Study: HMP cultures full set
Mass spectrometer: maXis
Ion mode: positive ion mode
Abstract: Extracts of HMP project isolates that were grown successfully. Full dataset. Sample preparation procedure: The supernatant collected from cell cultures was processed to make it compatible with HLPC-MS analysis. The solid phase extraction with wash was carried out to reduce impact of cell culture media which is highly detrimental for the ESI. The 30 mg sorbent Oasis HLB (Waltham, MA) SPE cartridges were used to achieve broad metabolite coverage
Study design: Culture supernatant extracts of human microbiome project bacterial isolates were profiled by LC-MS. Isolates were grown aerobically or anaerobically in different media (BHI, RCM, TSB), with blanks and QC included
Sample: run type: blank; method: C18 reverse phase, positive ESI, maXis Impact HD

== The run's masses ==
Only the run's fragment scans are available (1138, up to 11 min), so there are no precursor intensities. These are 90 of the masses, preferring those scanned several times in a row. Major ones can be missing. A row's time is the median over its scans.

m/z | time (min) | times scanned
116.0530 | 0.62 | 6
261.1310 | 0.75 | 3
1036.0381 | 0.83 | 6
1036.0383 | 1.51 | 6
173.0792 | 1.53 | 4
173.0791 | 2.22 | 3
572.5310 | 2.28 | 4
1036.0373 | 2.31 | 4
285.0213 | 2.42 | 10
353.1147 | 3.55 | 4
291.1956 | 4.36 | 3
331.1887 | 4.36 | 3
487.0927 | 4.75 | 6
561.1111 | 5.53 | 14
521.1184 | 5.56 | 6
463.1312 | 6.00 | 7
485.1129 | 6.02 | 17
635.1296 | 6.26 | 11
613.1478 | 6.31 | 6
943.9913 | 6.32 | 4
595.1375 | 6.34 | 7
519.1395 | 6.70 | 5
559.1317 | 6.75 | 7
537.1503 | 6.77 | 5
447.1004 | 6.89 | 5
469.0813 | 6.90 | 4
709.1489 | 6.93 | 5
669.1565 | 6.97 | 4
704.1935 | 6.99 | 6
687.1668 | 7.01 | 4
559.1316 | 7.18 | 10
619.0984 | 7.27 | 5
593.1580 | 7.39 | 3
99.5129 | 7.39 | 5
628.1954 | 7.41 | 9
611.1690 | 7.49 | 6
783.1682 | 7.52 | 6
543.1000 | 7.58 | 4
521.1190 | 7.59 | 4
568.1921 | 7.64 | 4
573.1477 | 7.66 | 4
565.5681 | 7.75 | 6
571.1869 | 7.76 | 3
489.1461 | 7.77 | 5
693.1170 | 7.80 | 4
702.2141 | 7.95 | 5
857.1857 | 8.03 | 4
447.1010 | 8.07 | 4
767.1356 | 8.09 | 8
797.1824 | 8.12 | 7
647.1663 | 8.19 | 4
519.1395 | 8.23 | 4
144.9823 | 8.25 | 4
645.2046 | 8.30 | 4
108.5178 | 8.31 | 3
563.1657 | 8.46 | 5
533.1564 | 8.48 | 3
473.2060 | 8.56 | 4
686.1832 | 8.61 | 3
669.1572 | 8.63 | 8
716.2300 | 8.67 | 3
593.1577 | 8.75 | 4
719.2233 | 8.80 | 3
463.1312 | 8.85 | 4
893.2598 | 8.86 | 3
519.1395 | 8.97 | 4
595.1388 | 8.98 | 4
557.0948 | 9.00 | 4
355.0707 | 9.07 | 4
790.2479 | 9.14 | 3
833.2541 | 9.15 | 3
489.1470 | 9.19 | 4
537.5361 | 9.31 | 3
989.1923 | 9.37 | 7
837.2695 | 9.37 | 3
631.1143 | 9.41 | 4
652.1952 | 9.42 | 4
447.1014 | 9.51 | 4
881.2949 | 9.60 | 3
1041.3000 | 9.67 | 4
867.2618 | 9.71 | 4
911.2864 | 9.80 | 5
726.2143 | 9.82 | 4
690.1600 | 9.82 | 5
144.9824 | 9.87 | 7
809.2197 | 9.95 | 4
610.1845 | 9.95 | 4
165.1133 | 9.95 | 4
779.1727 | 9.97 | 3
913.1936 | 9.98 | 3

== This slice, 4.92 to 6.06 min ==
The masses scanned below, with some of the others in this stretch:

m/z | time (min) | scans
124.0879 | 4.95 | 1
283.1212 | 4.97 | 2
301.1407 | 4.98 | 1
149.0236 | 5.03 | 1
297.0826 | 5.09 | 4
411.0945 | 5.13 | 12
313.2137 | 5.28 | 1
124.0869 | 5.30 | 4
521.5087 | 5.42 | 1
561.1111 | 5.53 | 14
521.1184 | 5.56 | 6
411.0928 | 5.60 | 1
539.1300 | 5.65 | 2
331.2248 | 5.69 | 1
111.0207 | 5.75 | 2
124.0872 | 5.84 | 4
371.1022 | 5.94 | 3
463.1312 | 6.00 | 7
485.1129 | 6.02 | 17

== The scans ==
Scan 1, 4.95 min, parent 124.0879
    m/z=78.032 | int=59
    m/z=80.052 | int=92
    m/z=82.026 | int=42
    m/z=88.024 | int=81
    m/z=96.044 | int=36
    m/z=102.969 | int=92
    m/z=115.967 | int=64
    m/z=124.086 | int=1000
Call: Best ion formula, uncertain: C6H10N3+. This scan alone may not settle the call.

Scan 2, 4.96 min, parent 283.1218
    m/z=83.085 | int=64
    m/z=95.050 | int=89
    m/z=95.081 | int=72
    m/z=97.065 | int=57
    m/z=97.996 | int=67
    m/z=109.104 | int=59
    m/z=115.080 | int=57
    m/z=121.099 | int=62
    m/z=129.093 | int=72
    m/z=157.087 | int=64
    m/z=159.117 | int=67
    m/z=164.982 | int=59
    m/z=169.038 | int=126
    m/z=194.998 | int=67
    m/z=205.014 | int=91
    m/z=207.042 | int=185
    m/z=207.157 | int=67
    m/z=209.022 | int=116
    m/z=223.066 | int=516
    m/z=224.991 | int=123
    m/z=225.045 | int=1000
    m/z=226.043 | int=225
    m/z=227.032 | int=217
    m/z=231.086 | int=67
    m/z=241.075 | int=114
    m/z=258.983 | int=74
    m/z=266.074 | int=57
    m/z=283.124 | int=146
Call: Neutral losses: C3H6 to 241.075. Small ions: 159.117 C12H15+, 97.065 C6H9O+, 83.085 C6H11+.

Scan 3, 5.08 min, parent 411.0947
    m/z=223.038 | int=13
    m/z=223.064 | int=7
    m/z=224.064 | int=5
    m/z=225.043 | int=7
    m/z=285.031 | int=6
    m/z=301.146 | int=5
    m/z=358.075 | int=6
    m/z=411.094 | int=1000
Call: Best ion formula, uncertain: C20H15F3N2NaO3+. Another ion of the same compound would help confirm this.
Assigned peaks: 411.094: C20H15F3N2NaO3+ (precursor); 224.064: C10H10F3NNa+

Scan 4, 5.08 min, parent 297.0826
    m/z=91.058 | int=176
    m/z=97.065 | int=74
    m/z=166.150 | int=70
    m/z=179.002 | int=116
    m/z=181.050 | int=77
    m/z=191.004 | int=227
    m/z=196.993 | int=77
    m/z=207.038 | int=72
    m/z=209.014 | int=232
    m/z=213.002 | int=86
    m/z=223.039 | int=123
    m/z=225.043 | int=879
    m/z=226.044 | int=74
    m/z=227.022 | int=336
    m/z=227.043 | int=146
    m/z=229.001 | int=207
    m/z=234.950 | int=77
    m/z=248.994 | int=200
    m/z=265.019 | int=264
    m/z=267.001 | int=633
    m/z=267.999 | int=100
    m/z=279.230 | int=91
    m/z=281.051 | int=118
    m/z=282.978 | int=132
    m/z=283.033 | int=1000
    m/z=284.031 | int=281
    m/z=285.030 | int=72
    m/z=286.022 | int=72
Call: No confident match or formula.

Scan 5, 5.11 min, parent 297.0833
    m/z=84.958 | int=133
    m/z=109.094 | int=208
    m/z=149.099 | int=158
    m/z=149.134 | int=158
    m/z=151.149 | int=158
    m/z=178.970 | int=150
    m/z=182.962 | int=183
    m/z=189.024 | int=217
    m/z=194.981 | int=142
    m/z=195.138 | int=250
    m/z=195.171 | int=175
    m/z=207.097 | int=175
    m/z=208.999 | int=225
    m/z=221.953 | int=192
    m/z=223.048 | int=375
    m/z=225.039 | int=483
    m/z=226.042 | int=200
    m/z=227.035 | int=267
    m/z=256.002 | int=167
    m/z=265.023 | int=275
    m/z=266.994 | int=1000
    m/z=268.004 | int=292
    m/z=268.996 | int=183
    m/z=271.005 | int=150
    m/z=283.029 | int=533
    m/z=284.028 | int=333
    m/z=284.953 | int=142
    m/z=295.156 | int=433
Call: Unassigned.

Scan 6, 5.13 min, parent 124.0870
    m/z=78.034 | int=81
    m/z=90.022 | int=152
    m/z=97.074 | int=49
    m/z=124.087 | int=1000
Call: Likely formula C6H9N3 ([M+H]+, ion C6H10N3+).

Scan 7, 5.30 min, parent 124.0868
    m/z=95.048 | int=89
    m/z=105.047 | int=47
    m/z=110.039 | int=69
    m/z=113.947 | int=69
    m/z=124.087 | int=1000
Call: Likely formula C6H9N3 ([M+H]+, ion C6H10N3+).

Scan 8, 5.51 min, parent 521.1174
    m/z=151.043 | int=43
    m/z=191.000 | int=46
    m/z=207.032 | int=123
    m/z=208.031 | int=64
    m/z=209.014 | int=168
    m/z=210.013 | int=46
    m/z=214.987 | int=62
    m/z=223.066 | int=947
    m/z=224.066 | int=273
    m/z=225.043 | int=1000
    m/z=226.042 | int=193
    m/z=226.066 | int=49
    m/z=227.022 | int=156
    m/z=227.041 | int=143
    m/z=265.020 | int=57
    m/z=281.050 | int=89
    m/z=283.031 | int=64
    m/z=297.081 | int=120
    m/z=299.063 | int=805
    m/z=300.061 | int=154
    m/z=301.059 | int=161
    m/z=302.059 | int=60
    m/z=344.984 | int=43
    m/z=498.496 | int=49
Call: Likely siloxane background ion.

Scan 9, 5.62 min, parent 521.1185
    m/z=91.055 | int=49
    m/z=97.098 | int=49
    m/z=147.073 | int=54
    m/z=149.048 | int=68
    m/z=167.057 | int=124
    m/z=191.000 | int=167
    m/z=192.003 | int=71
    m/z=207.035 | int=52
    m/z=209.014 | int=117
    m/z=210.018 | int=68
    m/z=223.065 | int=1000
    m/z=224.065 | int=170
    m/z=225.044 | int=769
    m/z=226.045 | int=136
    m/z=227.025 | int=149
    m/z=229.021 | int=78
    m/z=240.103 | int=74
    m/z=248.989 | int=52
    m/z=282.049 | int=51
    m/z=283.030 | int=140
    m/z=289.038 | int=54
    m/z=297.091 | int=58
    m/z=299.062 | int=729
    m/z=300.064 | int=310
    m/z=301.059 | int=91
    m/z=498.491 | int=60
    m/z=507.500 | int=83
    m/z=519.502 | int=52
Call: Likely siloxane background ion.

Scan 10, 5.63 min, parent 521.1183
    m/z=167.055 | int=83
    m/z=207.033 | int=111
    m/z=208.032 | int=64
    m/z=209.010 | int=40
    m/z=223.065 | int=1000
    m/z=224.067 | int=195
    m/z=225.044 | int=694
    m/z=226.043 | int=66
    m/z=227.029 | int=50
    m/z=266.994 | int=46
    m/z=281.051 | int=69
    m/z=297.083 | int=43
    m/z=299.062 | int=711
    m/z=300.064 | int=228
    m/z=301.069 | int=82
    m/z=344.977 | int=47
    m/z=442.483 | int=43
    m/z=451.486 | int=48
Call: Likely siloxane background ion.

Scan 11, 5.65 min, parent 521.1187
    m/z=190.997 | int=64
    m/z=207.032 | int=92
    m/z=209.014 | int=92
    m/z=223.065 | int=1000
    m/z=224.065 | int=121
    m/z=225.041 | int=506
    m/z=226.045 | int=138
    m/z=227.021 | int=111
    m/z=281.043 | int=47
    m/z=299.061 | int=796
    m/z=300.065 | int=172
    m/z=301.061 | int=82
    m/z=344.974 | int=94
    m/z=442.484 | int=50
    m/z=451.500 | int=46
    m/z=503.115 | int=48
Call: Likely siloxane background ion.

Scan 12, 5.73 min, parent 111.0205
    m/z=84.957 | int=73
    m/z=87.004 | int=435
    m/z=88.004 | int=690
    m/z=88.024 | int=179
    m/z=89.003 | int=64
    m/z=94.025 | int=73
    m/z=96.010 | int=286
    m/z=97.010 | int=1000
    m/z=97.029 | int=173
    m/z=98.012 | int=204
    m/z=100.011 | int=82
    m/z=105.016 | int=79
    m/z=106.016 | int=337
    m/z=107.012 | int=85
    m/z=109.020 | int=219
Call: Composition C2H8O3P+; not identified further. This scan alone may not settle the call. Much of the strong signal is not assigned to this ion.

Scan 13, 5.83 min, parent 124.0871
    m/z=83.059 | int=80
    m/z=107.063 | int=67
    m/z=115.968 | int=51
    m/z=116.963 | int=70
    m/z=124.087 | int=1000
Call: Composition C6H10N3+; not identified further. This scan alone may not settle the call.

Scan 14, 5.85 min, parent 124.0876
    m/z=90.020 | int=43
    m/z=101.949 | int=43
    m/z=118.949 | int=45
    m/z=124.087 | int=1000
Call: Best ion formula, uncertain: C6H10N3+. This scan alone may not settle the call.

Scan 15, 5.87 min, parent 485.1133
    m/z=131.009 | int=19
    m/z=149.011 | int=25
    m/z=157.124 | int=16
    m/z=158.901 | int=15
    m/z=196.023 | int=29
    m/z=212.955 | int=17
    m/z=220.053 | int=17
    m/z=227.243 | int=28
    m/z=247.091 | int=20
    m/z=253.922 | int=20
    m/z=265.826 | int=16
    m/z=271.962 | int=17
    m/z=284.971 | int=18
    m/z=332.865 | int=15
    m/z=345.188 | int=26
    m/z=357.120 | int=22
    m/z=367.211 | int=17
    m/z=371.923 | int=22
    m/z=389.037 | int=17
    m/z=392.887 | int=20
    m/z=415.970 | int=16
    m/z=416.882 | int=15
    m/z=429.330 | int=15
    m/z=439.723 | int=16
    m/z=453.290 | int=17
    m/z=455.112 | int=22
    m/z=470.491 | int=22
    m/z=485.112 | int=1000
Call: Best ion formula, uncertain: C23H21F3N2NaO3S+. Another ion of the same compound would help confirm this.

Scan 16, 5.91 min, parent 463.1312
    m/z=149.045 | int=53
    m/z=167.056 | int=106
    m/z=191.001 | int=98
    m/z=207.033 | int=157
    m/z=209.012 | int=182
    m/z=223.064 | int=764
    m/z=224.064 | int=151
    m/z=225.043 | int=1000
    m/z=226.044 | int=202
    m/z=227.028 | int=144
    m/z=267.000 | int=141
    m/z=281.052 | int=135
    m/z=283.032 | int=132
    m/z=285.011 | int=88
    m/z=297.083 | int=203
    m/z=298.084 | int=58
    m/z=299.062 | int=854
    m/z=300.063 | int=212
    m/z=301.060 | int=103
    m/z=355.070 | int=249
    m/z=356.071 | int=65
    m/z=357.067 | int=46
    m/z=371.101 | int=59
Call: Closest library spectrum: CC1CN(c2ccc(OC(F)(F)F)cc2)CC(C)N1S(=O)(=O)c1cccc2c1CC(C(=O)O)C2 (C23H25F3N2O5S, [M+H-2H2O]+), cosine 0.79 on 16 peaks; too weak to name it.

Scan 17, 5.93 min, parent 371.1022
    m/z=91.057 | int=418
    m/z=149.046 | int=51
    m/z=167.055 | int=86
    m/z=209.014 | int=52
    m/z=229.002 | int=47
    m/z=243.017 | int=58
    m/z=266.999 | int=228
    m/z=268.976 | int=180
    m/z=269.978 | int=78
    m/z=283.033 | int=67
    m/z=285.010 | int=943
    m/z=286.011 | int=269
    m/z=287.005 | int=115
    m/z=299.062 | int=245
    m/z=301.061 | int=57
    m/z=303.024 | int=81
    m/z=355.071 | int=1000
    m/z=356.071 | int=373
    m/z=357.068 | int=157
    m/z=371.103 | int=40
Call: Likely siloxane background ion.

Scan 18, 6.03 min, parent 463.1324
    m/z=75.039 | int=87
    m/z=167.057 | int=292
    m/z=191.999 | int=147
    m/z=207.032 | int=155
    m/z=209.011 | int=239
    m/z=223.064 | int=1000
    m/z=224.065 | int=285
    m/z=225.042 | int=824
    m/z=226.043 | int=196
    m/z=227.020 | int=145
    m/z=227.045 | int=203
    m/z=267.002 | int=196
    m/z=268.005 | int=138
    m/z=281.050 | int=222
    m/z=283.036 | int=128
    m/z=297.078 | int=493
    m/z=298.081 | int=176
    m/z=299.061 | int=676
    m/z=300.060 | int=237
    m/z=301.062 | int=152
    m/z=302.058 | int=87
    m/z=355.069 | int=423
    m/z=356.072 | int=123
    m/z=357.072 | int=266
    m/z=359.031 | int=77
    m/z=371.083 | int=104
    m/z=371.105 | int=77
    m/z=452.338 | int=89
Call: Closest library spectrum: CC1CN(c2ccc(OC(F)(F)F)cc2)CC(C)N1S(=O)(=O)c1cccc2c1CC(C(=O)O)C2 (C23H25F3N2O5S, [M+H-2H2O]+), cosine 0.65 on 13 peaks; too weak to name it.

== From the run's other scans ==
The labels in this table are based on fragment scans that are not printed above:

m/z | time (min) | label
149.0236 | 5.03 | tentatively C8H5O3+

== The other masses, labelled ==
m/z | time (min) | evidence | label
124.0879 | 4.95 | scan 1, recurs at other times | tentatively C6H10N3+ (perhaps background, or a peak's tail)
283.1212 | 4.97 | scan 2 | no label
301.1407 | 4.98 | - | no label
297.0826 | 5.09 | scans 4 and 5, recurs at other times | no label (perhaps background, or a peak's tail)
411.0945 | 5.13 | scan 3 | tentatively C20H15F3N2NaO3+
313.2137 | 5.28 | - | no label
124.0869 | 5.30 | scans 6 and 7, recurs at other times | probably C6H9N3 [M+H]+ (perhaps background, or a peak's tail)
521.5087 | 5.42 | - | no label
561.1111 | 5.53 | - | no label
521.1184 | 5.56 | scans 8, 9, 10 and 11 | probably a siloxane background ion
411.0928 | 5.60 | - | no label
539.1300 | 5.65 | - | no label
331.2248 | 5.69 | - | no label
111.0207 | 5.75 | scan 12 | probably C2H8O3P+ (the spectrum may be mixed)
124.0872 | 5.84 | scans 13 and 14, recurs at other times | probably C6H10N3+ (perhaps background, or a peak's tail)
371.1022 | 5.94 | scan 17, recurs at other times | probably a siloxane background ion (perhaps background, or a peak's tail)
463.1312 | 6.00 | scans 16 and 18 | no label
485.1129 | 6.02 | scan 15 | tentatively C23H21F3N2NaO3S+